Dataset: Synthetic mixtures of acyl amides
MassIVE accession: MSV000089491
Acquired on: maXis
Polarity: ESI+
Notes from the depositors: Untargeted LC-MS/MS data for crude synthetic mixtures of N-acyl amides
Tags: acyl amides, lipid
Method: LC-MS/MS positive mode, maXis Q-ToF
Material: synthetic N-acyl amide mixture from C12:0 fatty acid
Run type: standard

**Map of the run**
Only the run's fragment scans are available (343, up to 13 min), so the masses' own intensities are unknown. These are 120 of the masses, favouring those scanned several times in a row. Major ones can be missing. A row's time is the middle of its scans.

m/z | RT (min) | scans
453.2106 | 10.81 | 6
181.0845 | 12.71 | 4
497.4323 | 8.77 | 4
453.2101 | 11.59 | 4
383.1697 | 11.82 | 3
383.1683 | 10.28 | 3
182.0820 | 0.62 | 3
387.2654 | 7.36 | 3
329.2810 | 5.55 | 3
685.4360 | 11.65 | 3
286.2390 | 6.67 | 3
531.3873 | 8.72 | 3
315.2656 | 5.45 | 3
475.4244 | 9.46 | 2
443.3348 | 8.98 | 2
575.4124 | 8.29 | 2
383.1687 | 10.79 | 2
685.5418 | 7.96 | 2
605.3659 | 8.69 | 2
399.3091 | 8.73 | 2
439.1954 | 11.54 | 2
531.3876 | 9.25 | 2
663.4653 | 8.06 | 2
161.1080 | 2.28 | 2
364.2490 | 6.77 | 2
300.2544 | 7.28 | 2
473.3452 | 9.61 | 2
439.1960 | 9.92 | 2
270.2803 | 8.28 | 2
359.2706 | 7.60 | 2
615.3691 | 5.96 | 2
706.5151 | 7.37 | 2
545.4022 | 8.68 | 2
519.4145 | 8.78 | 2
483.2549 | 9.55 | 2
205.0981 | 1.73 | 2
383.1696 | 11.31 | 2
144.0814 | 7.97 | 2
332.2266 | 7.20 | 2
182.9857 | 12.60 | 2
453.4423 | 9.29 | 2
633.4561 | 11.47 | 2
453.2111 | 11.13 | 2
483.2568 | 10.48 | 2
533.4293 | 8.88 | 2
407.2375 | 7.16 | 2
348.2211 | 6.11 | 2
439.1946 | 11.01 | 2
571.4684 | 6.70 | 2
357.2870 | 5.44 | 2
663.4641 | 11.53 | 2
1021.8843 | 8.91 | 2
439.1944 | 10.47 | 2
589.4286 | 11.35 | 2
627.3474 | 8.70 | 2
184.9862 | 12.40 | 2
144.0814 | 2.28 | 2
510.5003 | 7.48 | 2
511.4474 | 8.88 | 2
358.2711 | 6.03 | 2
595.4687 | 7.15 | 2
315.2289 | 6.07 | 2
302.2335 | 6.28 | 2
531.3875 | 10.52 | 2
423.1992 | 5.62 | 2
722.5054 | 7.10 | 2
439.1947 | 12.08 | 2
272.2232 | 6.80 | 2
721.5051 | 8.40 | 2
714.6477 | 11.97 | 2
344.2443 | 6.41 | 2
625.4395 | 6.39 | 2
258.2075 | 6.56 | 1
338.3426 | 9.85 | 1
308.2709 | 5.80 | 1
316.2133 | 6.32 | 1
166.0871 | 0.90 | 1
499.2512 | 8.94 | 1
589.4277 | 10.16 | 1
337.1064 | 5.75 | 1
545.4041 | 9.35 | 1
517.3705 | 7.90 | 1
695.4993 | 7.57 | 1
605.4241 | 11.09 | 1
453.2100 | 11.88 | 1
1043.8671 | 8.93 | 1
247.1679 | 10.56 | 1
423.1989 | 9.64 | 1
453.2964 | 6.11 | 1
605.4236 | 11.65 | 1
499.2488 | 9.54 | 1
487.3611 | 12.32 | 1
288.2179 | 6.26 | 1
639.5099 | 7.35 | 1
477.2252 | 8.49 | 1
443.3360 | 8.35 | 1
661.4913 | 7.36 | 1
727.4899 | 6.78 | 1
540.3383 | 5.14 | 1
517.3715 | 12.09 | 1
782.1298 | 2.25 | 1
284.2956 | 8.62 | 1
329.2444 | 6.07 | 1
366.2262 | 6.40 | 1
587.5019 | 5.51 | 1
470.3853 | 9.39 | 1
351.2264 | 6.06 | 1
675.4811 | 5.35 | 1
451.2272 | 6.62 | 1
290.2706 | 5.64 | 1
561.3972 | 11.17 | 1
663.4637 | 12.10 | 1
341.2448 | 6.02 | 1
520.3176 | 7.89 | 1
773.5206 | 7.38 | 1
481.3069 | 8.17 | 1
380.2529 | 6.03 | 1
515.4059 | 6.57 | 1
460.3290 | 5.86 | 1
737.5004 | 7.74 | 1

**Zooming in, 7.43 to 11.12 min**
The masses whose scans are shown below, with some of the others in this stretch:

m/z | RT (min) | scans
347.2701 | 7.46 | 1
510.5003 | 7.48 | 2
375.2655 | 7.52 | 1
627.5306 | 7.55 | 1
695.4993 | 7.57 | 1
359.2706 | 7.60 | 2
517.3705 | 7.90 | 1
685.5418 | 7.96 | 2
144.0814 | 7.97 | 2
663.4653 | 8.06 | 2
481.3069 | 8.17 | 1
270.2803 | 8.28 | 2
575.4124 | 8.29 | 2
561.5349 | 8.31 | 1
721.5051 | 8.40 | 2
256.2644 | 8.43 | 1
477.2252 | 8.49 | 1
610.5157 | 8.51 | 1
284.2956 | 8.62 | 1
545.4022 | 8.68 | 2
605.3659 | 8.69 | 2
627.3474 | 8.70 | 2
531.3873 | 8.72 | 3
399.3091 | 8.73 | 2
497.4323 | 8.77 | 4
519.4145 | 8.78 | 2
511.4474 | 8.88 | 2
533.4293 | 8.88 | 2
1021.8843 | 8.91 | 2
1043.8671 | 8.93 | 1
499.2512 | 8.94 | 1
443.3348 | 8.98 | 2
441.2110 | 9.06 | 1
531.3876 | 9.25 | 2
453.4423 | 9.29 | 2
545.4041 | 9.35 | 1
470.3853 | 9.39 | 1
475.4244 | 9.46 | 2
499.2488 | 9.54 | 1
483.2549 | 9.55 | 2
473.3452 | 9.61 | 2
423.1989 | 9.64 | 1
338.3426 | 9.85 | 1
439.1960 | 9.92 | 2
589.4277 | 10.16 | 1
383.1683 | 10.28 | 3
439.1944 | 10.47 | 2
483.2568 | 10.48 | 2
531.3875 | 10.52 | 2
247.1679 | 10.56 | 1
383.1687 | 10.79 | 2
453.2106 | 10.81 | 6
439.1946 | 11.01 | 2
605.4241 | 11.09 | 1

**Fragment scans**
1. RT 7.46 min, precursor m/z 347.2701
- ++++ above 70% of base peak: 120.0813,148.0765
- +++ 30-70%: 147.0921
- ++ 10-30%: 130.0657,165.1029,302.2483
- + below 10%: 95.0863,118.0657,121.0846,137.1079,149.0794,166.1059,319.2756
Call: [M+H]+ of C21H34N2O2; a weak lead is N-[(2S)-1-amino-1-oxo-3-phenylpropan-2-yl]dodecanamide, CCCCCCCCCCCC(=O)NC(Cc1ccccc1)C(N)=O or something close to it. (p = 0.51).
Peak formulas, by exact mass: 120.0813 = C8H10N+; 130.0657 = C9H8N+; 137.1079 = C8H13N2+; 147.0921 = C9H11N2+; 148.0765 = C9H10NO+ loss of C12H25NO; 165.1029 = C9H13N2O+ loss of C12H22O; 302.2483 = C20H32NO+ loss of CH3NO; 319.2756 = C20H35N2O+ loss of CO

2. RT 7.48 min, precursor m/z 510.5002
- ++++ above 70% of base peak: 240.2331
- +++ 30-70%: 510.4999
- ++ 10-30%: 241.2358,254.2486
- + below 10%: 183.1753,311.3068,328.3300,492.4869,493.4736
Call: Formula candidates: C31H64N3O2+, score 0.68. If right, neutral C31H63N3O2, [M+H]+. If C31H64N3O2+: assigned ions: 311.3068 C19H39N2O+, 254.2486 C16H32NO+, 240.2331 C15H30NO+, 183.1753 C12H23O+.

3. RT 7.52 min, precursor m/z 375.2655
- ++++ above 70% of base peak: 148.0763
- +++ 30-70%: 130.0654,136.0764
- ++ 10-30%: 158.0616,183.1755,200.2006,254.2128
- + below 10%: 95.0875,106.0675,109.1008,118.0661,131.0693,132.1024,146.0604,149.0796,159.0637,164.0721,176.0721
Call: C22H35N2O3+; most likely C22H34N2O3 as [M+H]+. No structure assigned. (p = 0.78).
Peak formulas, by exact mass: 118.0661 = C8H8N+; 130.0654 = C9H8N+; 132.1024 = C6H14NO2+; 136.0764 = C8H10NO+; 146.0604 = C9H8NO+; 148.0763 = C9H10NO+; 158.0616 = C10H8NO+; 176.0721 = C10H10NO2+ loss of C12H25NO; 183.1755 = C12H23O+ loss of C10H12N2O2; 254.2128 = C15H28NO2+ loss of C7H7NO

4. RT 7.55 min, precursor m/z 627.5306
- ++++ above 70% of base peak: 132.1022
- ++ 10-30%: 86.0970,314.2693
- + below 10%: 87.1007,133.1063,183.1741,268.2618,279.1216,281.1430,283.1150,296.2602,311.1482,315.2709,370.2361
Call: Composition C36H71N2O6+; not identified further. (p = 0.97).
Peak formulas, by exact mass: 86.0970 = C5H12N+; 132.1022 = C6H14NO2+; 314.2693 = C18H36NO3+

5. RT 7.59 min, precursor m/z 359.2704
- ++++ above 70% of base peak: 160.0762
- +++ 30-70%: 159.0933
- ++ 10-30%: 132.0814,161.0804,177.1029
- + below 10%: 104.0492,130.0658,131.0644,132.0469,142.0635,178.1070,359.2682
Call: C22H35N2O2+; most likely C22H34N2O2 as [M+H]+. No structure assigned. (p = 0.96).
Chance of each structure for C22H34N2O2 [M+H]+: N-[2-(5-hydroxy-1H-indol-3-yl)ethyl]dodecanamide, CCCCCCCCCCCC(=O)NCCc1c[nH]c2ccc(O)cc12, p=0.44; not listed, p=0.56
Peak formulas, by exact mass: 130.0658 = C9H8N+; 132.0814 = C9H10N+; 159.0933 = C10H11N2+; 160.0762 = C10H10NO+ loss of C12H25NO; 177.1029 = C10H13N2O+ loss of C12H22O; 359.2682 = precursor

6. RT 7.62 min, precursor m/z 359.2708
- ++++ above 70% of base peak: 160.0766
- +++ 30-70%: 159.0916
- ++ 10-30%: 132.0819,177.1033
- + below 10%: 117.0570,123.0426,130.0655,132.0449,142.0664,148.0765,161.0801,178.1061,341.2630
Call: C22H35N2O2+; most likely C22H34N2O2 as [M+H]+. No structure assigned. (p = 0.96).
Chance of each structure for C22H34N2O2 [M+H]+: N-[2-(5-hydroxy-1H-indol-3-yl)ethyl]dodecanamide, CCCCCCCCCCCC(=O)NCCc1c[nH]c2ccc(O)cc12, p=0.44; not listed, p=0.56
Peak formulas, by exact mass: 130.0655 = C9H8N+; 132.0449 = C8H6NO+; 132.0819 = C9H10N+; 142.0664 = C10H8N+; 159.0916 = C10H11N2+; 160.0766 = C10H10NO+ loss of C12H25NO; 177.1033 = C10H13N2O+ loss of C12H22O

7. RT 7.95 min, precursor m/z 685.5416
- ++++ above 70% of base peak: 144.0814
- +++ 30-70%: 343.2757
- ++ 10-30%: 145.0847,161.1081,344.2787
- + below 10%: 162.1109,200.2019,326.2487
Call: Possibly a dimer of the ion at 343.2757. Fragments with one fitting formula: 161.1081 C10H13N2+, 144.0814 C10H10N+.

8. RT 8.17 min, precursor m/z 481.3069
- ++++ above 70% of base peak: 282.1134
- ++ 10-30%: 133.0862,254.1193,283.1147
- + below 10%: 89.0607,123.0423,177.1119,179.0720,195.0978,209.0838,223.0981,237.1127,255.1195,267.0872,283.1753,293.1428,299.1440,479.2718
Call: Fragments with one fitting formula: 133.0862 C6H13O3+, 89.0607 C4H9O2+.

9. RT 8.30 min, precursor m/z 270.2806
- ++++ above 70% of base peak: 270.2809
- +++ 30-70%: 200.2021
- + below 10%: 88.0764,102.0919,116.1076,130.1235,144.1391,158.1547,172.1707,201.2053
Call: C17H36NO+; most likely C17H35NO as [M+H]+. No structure assigned. (p = 1.00).
Peak formulas, by exact mass: 88.0764 = C4H10NO+ loss of C13H26; 102.0919 = C5H12NO+ loss of C12H24; 116.1076 = C6H14NO+ loss of C11H22; 158.1547 = C9H20NO+ loss of C8H16; 200.2021 = C12H26NO+ loss of C5H10; 270.2809 = precursor

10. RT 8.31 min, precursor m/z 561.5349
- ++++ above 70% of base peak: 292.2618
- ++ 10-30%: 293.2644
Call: Comes out with scan 9, and the two masses fit one molecule, C17H35NO, as [M+H]+ there and [2M+Na]+ here. So this ion is probably C34H70N2NaO2+.
Peak formulas, by exact mass: 292.2618 = C17H35NNaO+

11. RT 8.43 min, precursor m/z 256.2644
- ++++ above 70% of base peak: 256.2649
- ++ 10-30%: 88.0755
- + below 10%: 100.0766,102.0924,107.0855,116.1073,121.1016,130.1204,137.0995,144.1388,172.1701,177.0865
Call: [M+H]+ of C16H33NO; probably Palmitamide, CCCCCCCCCCCCCCCC(N)=O or a near isomer. (p = 0.73).
Peak formulas, by exact mass: 88.0755 = C4H10NO+ loss of C12H24; 100.0766 = C5H10NO+ loss of C11H24; 102.0924 = C5H12NO+ loss of C11H22; 107.0855 = C8H11+; 116.1073 = C6H14NO+ loss of C10H20; 121.1016 = C9H13+; 144.1388 = C8H18NO+ loss of C8H16; 172.1701 = C10H22NO+ loss of C6H12; 256.2649 = precursor

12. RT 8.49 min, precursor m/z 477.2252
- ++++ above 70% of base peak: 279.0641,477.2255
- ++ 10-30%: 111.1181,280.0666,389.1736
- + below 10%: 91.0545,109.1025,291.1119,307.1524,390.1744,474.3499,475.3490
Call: [M+Na]+ of C27H34O6; a weak lead is CC(C)C(=O)OCC(C)(C)C(OC(=O)c1ccccc1C(=O)OCc1ccccc1)C(C)C or something close to it. (p = 0.55).
Peak formulas, by exact mass: 111.1181 = C8H15+; 279.0641 = C15H12NaO4+ loss of C12H22O2; 389.1736 = C23H26NaO4+ loss of C4H8O2; 477.2255 = precursor

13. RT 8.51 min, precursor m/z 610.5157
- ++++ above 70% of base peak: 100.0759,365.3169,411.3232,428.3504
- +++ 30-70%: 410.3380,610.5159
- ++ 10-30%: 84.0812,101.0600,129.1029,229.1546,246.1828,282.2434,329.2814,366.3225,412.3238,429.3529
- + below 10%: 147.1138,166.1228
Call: Formula candidates: C35H68N3O5+, score 0.20. Fragments with one fitting formula: 147.1138 C6H15N2O2+, 129.1029 C6H13N2O+, 101.0600 C5H9O2+, 100.0759 C5H10NO+, 84.0812 C5H10N+. Commonly read as 84.0812 (lysine or pipecolate immonium), though other structures fit.

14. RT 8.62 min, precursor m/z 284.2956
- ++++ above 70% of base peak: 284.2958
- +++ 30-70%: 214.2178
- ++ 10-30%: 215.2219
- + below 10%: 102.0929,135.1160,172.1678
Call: Formula candidates: C18H38NO+, score 0.43.

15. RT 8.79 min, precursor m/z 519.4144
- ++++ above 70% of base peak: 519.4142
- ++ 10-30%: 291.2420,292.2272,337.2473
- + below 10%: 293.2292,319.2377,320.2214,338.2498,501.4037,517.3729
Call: C29H56N2NaO4+; most likely C29H56N2O4 as [M+Na]+. No structure assigned. (p = 0.95). Likely class: Carboxylic acids and derivatives.
Chance of each structure for C29H56N2O4 [M+Na]+: 2,5-bis(dodecanoylamino)pentanoic acid, CCCCCCCCCCCC(=O)NCCCC(NC(=O)CCCCCCCCCCC)C(=O)O, p=0.46; CCCCCCCCCCCC(=O)NC(CCCCNC(=O)CCCCCCCCCC)C(=O)O (in silico), p=0.03; not listed, p=0.51
Peak formulas, by exact mass: 291.2420 = C16H32N2NaO+; 319.2377 = C17H32N2NaO2+; 320.2214 = C17H31NNaO3+ loss of C12H25NO; 337.2473 = C17H34N2NaO3+ loss of C12H22O; 519.4142 = precursor

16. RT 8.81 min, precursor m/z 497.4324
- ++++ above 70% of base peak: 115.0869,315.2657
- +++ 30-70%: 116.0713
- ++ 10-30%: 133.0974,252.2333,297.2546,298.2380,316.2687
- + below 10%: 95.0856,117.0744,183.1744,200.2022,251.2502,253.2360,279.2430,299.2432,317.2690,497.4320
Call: Comes out with scan 15, and together they fit one molecule, C29H56N2O4, as [M+Na]+ there and [M+H]+ here. So this ion is probably C29H57N2O4+.
Peak formulas, by exact mass: 115.0869 = C5H11N2O+; 116.0713 = C5H10NO2+; 133.0974 = C5H13N2O2+; 252.2333 = C16H30NO+; 297.2546 = C17H33N2O2+; 298.2380 = C17H32NO3+ loss of C12H25NO; 315.2657 = C17H35N2O3+ loss of C12H22O; 497.4320 = precursor

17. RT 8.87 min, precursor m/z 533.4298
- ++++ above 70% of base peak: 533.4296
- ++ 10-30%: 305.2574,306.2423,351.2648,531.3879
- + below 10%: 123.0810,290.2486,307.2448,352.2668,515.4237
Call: C30H58N2NaO4+; most likely C30H58N2O4 as [M+Na]+. No structure assigned. Another ion of the same compound would help confirm this. (p = 0.91).
Peak formulas, by exact mass: 290.2486 = C19H32NO+; 305.2574 = C17H34N2NaO+; 306.2423 = C17H33NNaO2+; 351.2648 = C20H35N2O3+; 533.4296 = precursor

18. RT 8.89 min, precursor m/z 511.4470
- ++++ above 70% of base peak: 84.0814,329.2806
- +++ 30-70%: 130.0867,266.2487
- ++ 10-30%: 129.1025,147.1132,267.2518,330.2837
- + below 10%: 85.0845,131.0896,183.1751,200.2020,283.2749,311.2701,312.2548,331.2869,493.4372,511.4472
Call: Comes out with scan 17, and the two masses fit one molecule, C30H58N2O4, as [M+Na]+ there and [M+H]+ here. [M+H]+ of C30H58N2O4; a weak lead is 2,6-bis(dodecanoylamino)hexanoic acid, CCCCCCCCCCCC(=O)NCCCCC(NC(=O)CCCCCCCCCCC)C(=O)O or something close to it. (p = 0.50).
Peak formulas, by exact mass: 84.0814 = C5H10N+; 129.1025 = C6H13N2O+; 130.0867 = C6H12NO2+; 147.1132 = C6H15N2O2+; 266.2487 = C17H32NO+; 329.2806 = C18H37N2O3+ loss of C12H22O; 511.4472 = precursor

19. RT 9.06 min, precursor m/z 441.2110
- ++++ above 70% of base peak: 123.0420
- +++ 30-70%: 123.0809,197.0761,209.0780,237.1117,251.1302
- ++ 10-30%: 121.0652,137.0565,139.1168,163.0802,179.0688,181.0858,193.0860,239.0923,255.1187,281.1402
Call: Fragments with one fitting formula: 123.0809 C8H11O+, 121.0652 C8H9O+.

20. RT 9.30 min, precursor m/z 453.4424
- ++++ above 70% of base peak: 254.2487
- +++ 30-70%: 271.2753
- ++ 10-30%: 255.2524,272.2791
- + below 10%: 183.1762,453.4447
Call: [M+H]+ of C28H56N2O2; probably N-[4-(dodecanoylamino)butyl]dodecanamide, CCCCCCCCCCCC(=O)NCCCCNC(=O)CCCCCCCCCCC or a near isomer. (p = 0.72). Likely class: Fatty Acyls.
Peak formulas, by exact mass: 183.1762 = C12H23O+; 254.2487 = C16H32NO+ loss of C12H25NO; 271.2753 = C16H35N2O+ loss of C12H22O; 453.4447 = precursor

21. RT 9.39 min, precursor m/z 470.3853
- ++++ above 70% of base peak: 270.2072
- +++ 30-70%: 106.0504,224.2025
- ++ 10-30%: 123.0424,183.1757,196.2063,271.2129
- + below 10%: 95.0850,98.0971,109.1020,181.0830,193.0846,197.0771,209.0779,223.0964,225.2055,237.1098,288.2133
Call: Tentative composition C27H52NO5+. (p = 0.53).
Peak formulas, by exact mass: 98.0971 = C6H12N+; 106.0504 = C3H8NO3+; 109.1020 = C8H13+; 183.1757 = C12H23O+; 196.2063 = C13H26N+; 224.2025 = C14H26NO+; 270.2072 = C15H28NO3+

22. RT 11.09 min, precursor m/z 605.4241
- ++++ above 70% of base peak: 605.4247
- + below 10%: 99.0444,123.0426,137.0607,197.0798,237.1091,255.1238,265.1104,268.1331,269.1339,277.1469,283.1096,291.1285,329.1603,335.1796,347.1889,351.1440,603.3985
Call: Fragments with one fitting formula: 137.0607 C8H9O2+, 99.0444 C5H7O2+.

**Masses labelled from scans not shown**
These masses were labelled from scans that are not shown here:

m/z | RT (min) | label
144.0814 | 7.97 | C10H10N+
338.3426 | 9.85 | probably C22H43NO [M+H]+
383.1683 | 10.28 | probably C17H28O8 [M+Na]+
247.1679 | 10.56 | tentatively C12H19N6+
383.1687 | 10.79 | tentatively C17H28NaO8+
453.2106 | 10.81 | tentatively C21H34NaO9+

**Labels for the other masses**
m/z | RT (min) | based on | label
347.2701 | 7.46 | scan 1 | tentatively N-[(2S)-1-amino-1-oxo-3-phenylpropan-2-yl]dodecanamide or an isomer, C21H34N2O2 [M+H]+
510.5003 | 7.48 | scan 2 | not assigned
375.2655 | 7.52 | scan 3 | probably C22H34N2O3 [M+H]+
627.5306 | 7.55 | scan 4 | C36H71N2O6+
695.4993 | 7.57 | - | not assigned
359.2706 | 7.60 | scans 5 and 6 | probably C22H34N2O2 [M+H]+
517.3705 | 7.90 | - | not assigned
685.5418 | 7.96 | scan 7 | not assigned
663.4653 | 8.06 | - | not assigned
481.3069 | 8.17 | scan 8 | not assigned
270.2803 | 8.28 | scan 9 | probably C17H35NO [M+H]+
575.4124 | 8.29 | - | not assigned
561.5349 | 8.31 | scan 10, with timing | probably [2M+Na]+ of the molecule that gives 270.2803 (C17H35NO)
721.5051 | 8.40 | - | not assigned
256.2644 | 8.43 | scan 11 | likely Palmitamide or an isomer, C16H33NO [M+H]+, usually a lab contaminant
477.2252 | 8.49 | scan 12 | tentatively CC(C)C(=O)OCC(C)(C)C(OC(=O)c1ccccc1C(=O)OCc1ccccc1)C(C)C or an isomer, C27H34O6 [M+Na]+, usually a lab contaminant
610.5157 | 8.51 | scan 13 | not assigned
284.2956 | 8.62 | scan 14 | not assigned
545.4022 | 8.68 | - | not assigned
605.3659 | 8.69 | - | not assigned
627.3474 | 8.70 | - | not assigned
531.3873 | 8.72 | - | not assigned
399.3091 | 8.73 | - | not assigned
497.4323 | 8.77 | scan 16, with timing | probably [M+H]+ of the molecule that gives 519.4145 (C29H56N2O4)
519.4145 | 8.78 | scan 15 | probably C29H56N2O4 [M+Na]+
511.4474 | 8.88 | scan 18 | tentatively 2,6-bis(dodecanoylamino)hexanoic acid or an isomer, C30H58N2O4 [M+H]+
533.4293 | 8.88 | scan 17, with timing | probably [M+Na]+ of the molecule that gives 511.4474 (tentatively 2,6-bis(dodecanoylamino)hexanoic acid or an isomer)
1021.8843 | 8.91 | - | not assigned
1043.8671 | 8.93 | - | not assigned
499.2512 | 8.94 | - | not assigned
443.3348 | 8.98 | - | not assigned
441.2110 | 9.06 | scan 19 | not assigned
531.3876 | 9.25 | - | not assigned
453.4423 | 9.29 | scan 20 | likely N-[4-(dodecanoylamino)butyl]dodecanamide or an isomer, C28H56N2O2 [M+H]+
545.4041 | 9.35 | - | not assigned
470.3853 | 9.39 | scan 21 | tentatively C27H52NO5+
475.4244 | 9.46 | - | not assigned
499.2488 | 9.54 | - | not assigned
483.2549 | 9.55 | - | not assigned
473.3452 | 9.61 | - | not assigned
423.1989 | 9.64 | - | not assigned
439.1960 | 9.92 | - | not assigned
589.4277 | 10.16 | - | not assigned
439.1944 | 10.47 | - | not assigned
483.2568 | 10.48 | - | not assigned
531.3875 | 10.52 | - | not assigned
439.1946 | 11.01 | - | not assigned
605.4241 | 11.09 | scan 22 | not assigned

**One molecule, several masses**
- At 8.28 min, 2 masses probably come from one molecule, C17H35NO: 270.2803 [M+H]+ and 561.5349 [2M+Na]+.
- At 8.78 min, 2 masses probably come from one molecule, C29H56N2O4: 519.4145 [M+Na]+ and 497.4323 [M+H]+.
- At 8.88 min, 2 masses probably come from one molecule, tentatively 2,6-bis(dodecanoylamino)hexanoic acid or an isomer (C30H58N2O4): 511.4474 [M+H]+ and 533.4293 [M+Na]+.